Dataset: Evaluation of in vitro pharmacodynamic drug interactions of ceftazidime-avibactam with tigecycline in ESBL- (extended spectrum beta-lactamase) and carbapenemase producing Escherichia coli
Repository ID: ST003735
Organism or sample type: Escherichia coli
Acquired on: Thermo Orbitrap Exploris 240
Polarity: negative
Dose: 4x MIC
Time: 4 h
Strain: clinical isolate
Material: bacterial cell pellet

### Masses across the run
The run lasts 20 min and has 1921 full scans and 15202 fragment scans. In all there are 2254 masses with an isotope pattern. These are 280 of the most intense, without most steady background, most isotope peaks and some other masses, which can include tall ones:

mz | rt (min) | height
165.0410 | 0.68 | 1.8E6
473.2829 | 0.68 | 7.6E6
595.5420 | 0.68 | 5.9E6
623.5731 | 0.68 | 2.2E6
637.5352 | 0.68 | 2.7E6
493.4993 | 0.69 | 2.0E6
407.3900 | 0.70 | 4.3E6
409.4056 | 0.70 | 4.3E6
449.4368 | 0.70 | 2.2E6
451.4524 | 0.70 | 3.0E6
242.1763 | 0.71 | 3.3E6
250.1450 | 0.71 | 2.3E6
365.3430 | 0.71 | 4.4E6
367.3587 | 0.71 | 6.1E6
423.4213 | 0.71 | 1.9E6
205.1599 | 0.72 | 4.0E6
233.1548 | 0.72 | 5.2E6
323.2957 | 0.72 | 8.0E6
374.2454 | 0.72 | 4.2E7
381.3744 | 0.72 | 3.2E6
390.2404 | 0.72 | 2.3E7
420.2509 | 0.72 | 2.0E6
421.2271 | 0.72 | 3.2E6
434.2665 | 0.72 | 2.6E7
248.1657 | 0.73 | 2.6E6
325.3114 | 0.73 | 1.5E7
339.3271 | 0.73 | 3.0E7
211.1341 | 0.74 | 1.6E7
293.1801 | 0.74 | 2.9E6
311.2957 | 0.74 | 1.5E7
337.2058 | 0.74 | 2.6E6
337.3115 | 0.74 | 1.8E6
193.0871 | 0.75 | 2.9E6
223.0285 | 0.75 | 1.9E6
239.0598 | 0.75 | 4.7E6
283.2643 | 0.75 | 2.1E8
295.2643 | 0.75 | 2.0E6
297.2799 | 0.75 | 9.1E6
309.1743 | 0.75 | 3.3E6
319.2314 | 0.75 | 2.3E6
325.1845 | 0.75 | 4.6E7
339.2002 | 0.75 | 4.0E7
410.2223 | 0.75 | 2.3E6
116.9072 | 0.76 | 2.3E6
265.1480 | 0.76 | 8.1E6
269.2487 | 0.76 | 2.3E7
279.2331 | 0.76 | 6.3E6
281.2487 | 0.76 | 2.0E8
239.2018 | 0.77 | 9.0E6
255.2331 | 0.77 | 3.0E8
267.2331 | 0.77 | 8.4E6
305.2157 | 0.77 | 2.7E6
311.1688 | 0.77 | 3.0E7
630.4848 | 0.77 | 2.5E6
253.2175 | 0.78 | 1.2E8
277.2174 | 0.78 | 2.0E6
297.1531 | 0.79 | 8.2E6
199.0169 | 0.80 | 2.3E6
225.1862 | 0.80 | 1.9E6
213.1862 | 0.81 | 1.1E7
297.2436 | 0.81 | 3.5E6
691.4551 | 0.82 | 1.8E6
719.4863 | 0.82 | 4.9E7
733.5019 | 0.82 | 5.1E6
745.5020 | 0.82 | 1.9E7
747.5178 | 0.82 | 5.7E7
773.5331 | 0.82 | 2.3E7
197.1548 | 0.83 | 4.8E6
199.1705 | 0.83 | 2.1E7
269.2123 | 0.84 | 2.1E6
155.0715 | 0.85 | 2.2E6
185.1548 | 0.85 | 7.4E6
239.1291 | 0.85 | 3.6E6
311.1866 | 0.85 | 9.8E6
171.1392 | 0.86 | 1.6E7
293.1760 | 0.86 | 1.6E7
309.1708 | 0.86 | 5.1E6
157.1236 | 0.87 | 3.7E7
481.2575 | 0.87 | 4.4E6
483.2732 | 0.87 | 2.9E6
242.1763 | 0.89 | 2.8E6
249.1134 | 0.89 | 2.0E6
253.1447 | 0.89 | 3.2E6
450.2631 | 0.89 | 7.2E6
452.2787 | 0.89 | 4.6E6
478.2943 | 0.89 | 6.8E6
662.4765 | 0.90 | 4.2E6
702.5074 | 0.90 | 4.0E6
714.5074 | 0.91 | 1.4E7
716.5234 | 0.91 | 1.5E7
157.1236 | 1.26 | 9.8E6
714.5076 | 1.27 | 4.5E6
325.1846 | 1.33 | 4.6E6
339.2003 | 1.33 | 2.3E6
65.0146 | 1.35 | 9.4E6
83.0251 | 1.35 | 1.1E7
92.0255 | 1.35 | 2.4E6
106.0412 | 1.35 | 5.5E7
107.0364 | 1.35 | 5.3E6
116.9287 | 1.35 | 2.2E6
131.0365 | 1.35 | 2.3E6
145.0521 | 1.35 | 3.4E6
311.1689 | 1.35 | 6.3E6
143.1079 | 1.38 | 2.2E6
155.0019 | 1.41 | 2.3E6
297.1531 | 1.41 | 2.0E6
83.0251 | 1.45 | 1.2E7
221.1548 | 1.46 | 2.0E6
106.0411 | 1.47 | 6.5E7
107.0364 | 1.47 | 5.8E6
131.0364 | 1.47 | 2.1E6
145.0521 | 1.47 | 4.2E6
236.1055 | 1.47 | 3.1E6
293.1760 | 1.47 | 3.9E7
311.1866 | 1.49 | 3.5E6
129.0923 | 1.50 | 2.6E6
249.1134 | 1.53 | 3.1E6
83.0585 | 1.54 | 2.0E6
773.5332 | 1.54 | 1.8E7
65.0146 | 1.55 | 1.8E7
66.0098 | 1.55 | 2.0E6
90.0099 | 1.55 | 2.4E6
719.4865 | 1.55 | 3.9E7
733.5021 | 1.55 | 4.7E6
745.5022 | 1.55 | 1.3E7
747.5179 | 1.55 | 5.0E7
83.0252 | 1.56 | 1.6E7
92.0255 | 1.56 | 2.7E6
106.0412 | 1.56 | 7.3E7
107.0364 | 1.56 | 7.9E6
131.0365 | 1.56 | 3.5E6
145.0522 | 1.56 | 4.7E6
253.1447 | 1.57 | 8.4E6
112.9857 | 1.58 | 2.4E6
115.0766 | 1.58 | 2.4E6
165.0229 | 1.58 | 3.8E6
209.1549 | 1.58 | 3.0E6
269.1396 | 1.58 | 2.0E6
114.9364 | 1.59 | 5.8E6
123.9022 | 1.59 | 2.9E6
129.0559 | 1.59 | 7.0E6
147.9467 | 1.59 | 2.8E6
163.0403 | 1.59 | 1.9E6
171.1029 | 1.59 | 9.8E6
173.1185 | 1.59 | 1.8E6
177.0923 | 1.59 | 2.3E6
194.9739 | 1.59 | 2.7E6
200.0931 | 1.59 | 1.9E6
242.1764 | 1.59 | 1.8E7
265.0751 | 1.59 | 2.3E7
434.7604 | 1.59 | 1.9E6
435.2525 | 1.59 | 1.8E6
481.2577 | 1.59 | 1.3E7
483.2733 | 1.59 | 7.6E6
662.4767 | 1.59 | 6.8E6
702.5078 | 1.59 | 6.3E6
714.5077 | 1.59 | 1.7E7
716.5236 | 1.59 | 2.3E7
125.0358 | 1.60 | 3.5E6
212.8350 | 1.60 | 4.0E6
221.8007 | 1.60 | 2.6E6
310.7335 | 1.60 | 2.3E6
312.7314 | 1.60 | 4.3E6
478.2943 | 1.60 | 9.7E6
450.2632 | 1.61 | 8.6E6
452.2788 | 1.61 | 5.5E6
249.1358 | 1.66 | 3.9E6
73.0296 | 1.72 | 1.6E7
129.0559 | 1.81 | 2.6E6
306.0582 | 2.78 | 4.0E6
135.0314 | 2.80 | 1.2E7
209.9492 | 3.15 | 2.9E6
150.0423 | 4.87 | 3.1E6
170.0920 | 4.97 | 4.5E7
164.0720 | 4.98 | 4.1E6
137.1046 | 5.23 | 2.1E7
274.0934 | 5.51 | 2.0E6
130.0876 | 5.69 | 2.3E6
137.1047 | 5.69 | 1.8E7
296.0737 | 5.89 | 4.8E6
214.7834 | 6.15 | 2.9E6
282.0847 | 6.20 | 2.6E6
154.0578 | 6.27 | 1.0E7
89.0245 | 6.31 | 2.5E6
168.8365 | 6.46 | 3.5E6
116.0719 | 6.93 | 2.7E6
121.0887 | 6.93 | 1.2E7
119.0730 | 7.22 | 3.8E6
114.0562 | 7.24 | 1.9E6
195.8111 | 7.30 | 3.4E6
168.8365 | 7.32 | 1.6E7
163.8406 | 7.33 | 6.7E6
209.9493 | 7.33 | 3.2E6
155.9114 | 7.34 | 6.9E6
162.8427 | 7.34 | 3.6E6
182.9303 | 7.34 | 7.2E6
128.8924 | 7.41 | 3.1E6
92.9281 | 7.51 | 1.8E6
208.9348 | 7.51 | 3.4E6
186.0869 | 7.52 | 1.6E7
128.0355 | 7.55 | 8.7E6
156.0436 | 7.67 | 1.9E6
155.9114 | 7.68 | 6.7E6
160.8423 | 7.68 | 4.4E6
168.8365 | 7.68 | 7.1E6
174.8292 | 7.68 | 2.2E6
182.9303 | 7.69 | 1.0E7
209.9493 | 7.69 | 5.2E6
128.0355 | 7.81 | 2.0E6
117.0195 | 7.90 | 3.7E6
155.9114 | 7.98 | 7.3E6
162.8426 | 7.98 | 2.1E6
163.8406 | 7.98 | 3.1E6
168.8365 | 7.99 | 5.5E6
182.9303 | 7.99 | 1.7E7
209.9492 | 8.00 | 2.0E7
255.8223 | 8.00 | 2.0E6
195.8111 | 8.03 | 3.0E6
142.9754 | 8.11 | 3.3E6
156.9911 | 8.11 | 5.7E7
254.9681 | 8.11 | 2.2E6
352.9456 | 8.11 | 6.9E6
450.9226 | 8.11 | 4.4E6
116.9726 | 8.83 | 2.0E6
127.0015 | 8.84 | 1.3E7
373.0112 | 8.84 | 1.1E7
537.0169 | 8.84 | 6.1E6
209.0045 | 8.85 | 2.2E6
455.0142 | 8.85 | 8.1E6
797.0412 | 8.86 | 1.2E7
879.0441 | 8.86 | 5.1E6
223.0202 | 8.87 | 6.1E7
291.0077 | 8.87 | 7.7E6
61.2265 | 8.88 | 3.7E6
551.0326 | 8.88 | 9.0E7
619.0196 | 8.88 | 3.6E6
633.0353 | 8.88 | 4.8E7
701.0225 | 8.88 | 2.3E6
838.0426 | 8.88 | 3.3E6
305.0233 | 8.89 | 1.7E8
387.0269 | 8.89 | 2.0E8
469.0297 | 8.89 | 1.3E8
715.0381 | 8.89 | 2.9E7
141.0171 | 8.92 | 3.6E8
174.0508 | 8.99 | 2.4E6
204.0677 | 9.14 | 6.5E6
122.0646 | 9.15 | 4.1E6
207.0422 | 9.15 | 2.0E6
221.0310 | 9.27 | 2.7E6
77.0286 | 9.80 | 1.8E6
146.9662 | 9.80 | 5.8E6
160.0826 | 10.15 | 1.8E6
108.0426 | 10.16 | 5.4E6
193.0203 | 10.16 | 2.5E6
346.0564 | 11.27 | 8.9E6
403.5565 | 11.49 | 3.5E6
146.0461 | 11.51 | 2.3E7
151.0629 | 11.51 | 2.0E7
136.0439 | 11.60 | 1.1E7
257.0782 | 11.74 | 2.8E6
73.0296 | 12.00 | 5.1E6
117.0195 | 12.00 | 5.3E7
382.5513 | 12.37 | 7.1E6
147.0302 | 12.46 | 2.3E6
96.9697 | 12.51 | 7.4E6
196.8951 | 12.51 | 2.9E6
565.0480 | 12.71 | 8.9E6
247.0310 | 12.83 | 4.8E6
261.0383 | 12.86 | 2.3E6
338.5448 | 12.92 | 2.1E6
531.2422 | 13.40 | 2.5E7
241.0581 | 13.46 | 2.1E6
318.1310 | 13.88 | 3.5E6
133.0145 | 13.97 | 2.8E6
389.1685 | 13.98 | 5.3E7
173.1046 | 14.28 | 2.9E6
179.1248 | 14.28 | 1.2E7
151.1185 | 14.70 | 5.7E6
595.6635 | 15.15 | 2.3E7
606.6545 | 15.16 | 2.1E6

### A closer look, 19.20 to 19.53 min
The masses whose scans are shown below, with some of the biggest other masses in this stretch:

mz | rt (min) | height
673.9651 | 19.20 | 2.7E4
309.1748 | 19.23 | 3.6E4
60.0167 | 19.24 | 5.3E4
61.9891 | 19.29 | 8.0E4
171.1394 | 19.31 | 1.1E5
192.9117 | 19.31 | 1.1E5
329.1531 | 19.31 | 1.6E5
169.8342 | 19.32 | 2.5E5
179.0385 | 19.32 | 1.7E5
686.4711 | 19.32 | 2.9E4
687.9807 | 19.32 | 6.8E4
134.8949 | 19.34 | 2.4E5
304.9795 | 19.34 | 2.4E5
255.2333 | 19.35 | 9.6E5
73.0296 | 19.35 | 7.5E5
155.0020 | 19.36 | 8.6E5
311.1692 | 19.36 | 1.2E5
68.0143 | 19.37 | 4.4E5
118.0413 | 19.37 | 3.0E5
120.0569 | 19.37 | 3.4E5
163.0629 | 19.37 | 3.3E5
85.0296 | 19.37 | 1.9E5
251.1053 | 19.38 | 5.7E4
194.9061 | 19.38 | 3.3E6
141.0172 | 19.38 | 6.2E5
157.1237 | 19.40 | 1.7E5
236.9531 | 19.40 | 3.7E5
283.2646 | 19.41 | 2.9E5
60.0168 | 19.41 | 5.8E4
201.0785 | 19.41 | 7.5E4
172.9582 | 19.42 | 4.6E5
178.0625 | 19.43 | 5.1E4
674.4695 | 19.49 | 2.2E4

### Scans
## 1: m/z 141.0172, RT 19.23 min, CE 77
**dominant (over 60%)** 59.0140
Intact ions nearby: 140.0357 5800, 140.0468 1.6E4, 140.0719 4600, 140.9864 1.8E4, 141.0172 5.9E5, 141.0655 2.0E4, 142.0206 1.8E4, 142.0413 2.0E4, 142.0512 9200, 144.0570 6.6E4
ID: Best ion formula, uncertain: C4H6NaO4-. Another ion of the same compound would help confirm this.
Peak formulas, by exact mass:
  59.0140: C2H3O2- (loss of C2H3NaO2)

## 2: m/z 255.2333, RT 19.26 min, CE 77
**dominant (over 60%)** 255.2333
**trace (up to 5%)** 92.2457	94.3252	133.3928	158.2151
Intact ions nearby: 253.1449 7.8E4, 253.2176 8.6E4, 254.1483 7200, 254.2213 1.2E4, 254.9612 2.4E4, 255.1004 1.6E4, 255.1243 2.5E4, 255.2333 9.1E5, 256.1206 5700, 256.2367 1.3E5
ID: Best ion formula, uncertain: C16H31O2-. A better scan would help confirm this.

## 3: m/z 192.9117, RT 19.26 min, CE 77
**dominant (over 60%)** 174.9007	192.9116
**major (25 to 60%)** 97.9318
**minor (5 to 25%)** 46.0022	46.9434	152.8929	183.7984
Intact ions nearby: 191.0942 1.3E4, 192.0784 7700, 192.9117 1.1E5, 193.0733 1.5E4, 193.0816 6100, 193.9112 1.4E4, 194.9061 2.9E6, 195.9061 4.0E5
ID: Reads as inorganic or metal-containing ion.

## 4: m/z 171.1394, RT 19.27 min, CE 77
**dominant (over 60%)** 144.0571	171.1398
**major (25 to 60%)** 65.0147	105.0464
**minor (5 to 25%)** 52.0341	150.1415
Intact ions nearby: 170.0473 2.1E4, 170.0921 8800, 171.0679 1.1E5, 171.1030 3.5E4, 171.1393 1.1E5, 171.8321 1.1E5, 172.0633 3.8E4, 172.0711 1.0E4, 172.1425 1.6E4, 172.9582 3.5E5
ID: Best ion formula, uncertain: C10H19O2-. The spectrum may be mixed.

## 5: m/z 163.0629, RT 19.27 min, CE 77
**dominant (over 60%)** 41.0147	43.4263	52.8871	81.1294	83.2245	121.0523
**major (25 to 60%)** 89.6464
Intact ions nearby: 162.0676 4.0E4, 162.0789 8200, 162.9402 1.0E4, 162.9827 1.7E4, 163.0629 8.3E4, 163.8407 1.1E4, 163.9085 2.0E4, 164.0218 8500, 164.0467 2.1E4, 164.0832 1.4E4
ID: Likely formula C7H8N4O ([M-H]-, ion C7H7N4O-). Much of the strong signal is not assigned to this ion.

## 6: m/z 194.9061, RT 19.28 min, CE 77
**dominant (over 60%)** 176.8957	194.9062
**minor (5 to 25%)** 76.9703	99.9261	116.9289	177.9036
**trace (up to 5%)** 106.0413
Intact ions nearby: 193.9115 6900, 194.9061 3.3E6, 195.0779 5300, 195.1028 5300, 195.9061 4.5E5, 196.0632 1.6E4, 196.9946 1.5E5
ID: Reads as inorganic or metal-containing ion.

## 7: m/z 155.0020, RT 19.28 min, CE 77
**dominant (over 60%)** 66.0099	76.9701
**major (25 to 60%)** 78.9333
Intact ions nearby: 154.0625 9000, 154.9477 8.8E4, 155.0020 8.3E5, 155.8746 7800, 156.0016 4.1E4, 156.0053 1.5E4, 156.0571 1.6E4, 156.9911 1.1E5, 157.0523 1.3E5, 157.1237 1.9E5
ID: Best ion formula, uncertain: C3H7O5S-.

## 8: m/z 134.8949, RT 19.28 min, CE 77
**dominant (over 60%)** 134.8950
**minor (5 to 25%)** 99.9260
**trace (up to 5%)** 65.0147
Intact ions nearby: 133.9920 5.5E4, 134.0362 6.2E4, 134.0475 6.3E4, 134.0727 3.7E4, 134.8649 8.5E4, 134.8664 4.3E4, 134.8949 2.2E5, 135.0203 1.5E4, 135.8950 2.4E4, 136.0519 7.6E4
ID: Reads as inorganic or metal-containing ion. A better scan would help confirm this.

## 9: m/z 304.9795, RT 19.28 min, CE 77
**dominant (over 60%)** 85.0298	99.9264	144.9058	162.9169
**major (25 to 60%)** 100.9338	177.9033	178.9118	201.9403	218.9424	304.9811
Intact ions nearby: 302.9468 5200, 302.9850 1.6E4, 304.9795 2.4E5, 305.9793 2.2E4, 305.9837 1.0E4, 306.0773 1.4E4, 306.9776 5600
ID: Reads as inorganic or metal-containing ion.

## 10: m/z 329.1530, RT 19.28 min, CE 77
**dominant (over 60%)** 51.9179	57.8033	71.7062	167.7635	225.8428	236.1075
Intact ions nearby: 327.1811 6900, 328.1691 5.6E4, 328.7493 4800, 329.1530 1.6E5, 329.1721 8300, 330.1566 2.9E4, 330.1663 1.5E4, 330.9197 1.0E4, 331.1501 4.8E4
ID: Best ion formula, uncertain: C17H26ClO4-. Much of the strong signal is not assigned to this ion.

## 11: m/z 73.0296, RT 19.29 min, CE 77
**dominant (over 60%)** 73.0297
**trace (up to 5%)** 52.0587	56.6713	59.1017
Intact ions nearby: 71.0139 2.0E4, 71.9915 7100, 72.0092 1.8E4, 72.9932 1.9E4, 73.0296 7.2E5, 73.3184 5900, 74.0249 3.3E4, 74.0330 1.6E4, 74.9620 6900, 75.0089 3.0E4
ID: Best ion formula, uncertain: C3H5O2-. A better scan would help confirm this.

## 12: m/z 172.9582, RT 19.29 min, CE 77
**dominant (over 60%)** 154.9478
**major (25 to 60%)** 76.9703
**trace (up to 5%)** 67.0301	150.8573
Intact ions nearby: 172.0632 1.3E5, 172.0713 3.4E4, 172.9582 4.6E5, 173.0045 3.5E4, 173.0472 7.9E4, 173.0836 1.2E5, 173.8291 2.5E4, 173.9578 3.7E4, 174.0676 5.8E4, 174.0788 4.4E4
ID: Best ion formula, uncertain: C2H5O5S2-. A better scan would help confirm this.
Peak formulas, by exact mass:
  76.9703: CHO2S- (loss of CH4O3S)
  154.9478: C2H3O4S2- (loss of H2O)

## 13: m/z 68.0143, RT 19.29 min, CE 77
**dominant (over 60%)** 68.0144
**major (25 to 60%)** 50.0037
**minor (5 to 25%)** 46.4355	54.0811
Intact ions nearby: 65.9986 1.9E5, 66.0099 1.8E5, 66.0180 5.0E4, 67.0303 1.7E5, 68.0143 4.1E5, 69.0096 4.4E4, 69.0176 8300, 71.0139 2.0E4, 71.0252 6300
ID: Likely formula C3H3NO ([M-H]-, ion C3H2NO-). A better scan would help confirm this.
Ranked candidates for C3H3NO [M-H]-:
  Propiolamide, C#CC(N)=O: 0.09
  3-oxopropanenitrile, N#CCC=O: 0.07
  2-aminocycloprop-2-en-1-one, Nc1cc1=O: 0.06
  Acetyl cyanide, CC(=O)C#N: 0.05
  none of these: 0.73
Peak formulas, by exact mass:
  50.0037: C3N- (loss of H2O)
  68.0144: C3H2NO- (precursor)

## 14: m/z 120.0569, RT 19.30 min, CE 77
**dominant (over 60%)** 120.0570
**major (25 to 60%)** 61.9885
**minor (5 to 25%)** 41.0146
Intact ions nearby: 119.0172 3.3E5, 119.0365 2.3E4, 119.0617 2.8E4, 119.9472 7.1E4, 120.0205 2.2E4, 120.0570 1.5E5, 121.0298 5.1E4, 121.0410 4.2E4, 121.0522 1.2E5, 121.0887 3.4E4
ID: Ion formula C6H6N3-; adduct and structure open. A better scan would help confirm this.

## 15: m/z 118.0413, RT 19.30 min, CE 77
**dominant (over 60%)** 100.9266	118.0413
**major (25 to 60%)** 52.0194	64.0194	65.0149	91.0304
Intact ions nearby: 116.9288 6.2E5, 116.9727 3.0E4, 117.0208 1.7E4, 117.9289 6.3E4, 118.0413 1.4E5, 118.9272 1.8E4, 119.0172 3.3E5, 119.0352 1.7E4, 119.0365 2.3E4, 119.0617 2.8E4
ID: Likely formula C6H5N3 ([M-H]-, ion C6H4N3-).
Ranked candidates for C6H5N3 [M-H]-:
  1H-imidazo[4,5-b]pyridine, c1cnc2nc[nH]c2c1: 0.14
  none of these: 0.86
Peak formulas, by exact mass:
  52.0194: C3H2N- (loss of C3H2N2)
  64.0194: C4H2N- (loss of C2H2N2)
  65.0149: C3HN2- (loss of C3H3N)
  91.0304: C5H3N2- (loss of HCN)
  118.0413: C6H4N3- (precursor)

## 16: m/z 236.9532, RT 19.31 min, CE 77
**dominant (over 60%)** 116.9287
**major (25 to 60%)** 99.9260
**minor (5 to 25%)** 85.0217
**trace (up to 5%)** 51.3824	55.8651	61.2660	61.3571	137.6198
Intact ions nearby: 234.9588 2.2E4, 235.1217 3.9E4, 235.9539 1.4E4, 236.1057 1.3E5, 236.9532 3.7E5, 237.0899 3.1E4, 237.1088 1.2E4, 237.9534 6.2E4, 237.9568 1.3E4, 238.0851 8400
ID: Reads as inorganic or metal-containing ion. A better scan would help confirm this.

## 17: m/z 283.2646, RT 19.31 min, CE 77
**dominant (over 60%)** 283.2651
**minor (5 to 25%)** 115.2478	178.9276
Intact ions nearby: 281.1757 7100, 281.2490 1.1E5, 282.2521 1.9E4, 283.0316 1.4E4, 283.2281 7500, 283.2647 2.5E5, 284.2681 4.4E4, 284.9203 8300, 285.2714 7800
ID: Ion formula C18H35O2-; adduct and structure open. A better scan would help confirm this.

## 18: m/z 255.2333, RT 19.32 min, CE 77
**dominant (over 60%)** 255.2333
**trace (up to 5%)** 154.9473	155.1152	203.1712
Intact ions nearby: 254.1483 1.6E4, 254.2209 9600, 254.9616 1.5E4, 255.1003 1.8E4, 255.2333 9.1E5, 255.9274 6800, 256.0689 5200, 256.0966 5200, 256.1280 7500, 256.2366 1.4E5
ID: Ion formula C16H31O2-; adduct and structure open.

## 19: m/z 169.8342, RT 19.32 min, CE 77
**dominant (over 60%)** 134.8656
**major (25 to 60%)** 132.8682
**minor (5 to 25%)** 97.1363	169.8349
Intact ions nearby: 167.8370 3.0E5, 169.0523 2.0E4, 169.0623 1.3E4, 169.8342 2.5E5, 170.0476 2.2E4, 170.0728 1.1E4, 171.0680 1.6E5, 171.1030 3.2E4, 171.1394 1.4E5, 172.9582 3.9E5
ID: Reads as inorganic or metal-containing ion. A better scan would help confirm this.

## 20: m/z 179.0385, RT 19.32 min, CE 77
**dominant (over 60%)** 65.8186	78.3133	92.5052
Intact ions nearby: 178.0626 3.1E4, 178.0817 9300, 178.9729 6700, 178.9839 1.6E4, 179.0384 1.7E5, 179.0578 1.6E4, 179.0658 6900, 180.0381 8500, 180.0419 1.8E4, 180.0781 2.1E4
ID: Best ion formula, uncertain: C6H11O4S-. A better scan would help confirm this. Much of the strong signal is not assigned to this ion.

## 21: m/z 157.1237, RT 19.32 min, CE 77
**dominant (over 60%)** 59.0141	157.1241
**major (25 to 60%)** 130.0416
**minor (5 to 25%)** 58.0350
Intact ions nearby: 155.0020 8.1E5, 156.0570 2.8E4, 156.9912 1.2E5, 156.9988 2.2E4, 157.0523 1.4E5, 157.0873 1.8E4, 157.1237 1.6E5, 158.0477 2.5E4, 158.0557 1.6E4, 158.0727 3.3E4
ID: Likely formula C9H18O2 ([M-H]-, ion C9H17O2-). The spectrum may be mixed.

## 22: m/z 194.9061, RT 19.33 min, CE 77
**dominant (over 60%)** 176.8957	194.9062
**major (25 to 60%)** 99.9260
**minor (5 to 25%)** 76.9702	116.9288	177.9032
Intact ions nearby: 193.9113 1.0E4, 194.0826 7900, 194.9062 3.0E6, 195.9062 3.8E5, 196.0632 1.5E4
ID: Reads as inorganic or metal-containing ion.

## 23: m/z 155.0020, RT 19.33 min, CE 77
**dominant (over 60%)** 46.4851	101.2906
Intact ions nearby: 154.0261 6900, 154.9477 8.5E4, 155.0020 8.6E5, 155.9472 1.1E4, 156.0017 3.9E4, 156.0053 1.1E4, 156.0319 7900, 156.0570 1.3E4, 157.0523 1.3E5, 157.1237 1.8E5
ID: Best ion formula, uncertain: C3H7O5S-. A better scan would help confirm this.

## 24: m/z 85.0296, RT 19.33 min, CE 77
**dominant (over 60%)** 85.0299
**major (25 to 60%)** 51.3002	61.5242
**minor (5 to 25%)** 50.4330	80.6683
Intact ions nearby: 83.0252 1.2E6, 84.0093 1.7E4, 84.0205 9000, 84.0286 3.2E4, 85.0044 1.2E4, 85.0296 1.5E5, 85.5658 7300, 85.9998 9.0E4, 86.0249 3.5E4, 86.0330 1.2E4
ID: Best ion formula, uncertain: C4H5O2-. A better scan would help confirm this.

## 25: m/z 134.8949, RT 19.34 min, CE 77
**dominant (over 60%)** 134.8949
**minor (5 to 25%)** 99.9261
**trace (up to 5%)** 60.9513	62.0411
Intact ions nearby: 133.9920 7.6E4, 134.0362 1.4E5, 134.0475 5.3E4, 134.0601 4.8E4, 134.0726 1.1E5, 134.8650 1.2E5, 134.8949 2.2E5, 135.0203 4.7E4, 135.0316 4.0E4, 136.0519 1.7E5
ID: Reads as inorganic or metal-containing ion. A better scan would help confirm this. The spectrum may be mixed.

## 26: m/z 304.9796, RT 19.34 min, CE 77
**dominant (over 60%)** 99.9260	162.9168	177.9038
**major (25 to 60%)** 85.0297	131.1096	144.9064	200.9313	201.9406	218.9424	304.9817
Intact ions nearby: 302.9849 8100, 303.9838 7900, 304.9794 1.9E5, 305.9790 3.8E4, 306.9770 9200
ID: Reads as inorganic or metal-containing ion.

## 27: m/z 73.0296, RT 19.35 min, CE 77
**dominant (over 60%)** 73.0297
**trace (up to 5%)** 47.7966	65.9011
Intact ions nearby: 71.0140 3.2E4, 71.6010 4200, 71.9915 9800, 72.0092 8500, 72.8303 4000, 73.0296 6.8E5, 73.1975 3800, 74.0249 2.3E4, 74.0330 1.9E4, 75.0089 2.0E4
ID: Best ion formula, uncertain: C3H5O2-. A better scan would help confirm this.

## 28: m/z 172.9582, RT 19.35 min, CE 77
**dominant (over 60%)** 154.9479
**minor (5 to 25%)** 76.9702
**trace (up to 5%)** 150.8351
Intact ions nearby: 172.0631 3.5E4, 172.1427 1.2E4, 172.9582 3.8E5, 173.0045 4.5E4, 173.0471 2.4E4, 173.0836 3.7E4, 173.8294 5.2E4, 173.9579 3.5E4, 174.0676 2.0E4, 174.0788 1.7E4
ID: Best ion formula, uncertain: C2H5O5S2-. A better scan would help confirm this.
Peak formulas, by exact mass:
  76.9702: CHO2S- (loss of CH4O3S)
  154.9479: C2H3O4S2- (loss of H2O)

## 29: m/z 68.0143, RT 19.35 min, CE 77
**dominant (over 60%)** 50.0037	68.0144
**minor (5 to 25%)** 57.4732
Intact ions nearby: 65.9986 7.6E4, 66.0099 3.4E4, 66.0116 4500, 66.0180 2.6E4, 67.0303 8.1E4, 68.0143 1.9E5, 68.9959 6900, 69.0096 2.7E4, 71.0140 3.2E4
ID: Likely formula C3H3NO ([M-H]-, ion C3H2NO-). A better scan would help confirm this.
Peak formulas, by exact mass:
  50.0037: C3N- (loss of H2O)
  68.0144: C3H2NO- (precursor)

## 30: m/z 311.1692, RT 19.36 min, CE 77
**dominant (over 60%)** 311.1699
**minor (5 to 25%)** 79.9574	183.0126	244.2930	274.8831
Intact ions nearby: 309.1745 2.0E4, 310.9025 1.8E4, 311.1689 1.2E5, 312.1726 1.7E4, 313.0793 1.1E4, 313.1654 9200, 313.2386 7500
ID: [M-H]- of C17H28O3S; probably C11-LAS, CCCCCCC(CCCC)c1ccc(S(=O)(=O)O)cc1 or a near isomer. Class: Benzene and substituted derivatives.
Ranked candidates for C17H28O3S [M-H]-:
  C11-LAS, CCCCCCC(CCCC)c1ccc(S(=O)(=O)O)cc1: 0.05
  4-undecan-3-ylbenzenesulfonic acid, CCCCCCCCC(CC)c1ccc(S(=O)(=O)O)cc1: 0.05
  4-undecylbenzenesulfonic acid, CCCCCCCCCCCc1ccc(S(=O)(=O)O)cc1: 0.05
  4-undecan-4-ylbenzenesulfonic acid, CCCCCCCC(CCC)c1ccc(S(=O)(=O)O)cc1 (in silico): 0.03
  none of these: 0.82
Peak formulas, by exact mass:
  183.0126: C8H7O3S- (loss of C9H20)
  311.1699: C17H27O3S- (precursor)

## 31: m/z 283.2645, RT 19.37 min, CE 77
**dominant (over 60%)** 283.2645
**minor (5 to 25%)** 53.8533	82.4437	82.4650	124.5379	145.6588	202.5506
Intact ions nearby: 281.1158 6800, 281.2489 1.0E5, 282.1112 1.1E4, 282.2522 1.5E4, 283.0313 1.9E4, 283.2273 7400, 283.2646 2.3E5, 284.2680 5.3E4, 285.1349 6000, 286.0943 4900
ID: Ion formula C18H35O2-; adduct and structure open. A better scan would help confirm this.

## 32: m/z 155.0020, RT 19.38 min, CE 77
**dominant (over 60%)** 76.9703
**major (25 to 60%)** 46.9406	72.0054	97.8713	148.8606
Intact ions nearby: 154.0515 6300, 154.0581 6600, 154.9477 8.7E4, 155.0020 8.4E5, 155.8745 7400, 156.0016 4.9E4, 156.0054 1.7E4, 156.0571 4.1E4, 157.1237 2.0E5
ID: Best ion formula, uncertain: C3H7O5S-.

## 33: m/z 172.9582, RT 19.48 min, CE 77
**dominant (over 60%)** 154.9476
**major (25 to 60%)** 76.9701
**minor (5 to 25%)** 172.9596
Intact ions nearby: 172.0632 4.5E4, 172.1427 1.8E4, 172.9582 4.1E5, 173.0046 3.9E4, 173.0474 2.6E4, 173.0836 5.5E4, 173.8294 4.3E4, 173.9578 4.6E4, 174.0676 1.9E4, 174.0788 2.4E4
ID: Best ion formula, uncertain: C2H5O5S2-. A better scan would help confirm this.
Peak formulas, by exact mass:
  76.9701: CHO2S- (loss of CH4O3S)
  154.9476: C2H3O4S2- (loss of H2O)
  172.9596: C2H5O5S2- (precursor)

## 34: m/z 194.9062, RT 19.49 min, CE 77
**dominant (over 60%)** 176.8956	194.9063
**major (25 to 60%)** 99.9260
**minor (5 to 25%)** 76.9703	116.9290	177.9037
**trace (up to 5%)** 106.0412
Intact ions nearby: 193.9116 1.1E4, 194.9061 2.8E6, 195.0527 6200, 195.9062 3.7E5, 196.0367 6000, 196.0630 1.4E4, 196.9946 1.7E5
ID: Reads as inorganic or metal-containing ion.

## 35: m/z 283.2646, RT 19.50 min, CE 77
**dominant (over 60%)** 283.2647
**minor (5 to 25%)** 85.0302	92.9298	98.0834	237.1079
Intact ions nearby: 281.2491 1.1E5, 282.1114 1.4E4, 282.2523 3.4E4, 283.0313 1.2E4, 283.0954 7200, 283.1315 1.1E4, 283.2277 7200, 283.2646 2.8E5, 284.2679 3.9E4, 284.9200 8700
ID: Ion formula C18H35O2-; adduct and structure open.

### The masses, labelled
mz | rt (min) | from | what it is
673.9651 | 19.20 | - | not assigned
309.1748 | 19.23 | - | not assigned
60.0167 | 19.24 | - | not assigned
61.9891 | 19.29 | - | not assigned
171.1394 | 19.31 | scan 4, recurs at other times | tentatively C10H19O2- (the spectrum may be mixed) (perhaps background, or a peak's tail)
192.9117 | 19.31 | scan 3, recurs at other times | probably an inorganic or metal-containing ion (perhaps background, or a peak's tail)
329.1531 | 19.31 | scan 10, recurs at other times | tentatively C17H26ClO4- (the spectrum may be mixed) (perhaps background, or a peak's tail)
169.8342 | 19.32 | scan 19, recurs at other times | probably an inorganic or metal-containing ion (perhaps background, or a peak's tail)
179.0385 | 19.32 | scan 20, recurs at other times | tentatively C6H11O4S- (the spectrum may be mixed) (perhaps background, or a peak's tail)
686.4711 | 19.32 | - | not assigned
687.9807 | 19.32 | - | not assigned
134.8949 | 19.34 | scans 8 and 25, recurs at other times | probably an inorganic or metal-containing ion (perhaps background, or a peak's tail)
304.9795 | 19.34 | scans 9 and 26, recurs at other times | probably an inorganic or metal-containing ion (perhaps background, or a peak's tail)
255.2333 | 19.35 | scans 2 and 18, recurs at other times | tentatively C16H31O2- (perhaps background, or a peak's tail)
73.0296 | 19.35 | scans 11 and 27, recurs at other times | tentatively C3H5O2- (perhaps background, or a peak's tail)
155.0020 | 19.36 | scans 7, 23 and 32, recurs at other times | tentatively C3H7O5S- (perhaps background, or a peak's tail)
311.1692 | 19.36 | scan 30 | likely C11-LAS or an isomer, C17H28O3S [M-H]-, usually a lab contaminant
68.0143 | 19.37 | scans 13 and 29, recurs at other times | probably C3H3NO [M-H]- (perhaps background, or a peak's tail)
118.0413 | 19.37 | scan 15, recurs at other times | probably C6H5N3 [M-H]- (perhaps background, or a peak's tail)
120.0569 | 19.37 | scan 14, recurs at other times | probably C6H6N3- (perhaps background, or a peak's tail)
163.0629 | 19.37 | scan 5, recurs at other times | probably C7H8N4O [M-H]- (the spectrum may be mixed) (perhaps background, or a peak's tail)
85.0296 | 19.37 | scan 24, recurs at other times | tentatively C4H5O2- (perhaps background, or a peak's tail)
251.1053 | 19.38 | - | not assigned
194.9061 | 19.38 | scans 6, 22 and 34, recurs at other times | probably an inorganic or metal-containing ion (perhaps background, or a peak's tail)
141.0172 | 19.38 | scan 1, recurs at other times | tentatively C4H6NaO4- (perhaps background, or a peak's tail)
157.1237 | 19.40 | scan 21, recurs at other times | probably C9H18O2 [M-H]- (the spectrum may be mixed) (perhaps background, or a peak's tail)
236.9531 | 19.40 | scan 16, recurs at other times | probably an inorganic or metal-containing ion (perhaps background, or a peak's tail)
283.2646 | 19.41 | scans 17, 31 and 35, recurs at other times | probably C18H35O2- (perhaps background, or a peak's tail)
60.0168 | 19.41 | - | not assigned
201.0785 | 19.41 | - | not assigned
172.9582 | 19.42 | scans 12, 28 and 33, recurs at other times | tentatively C2H5O5S2- (perhaps background, or a peak's tail)
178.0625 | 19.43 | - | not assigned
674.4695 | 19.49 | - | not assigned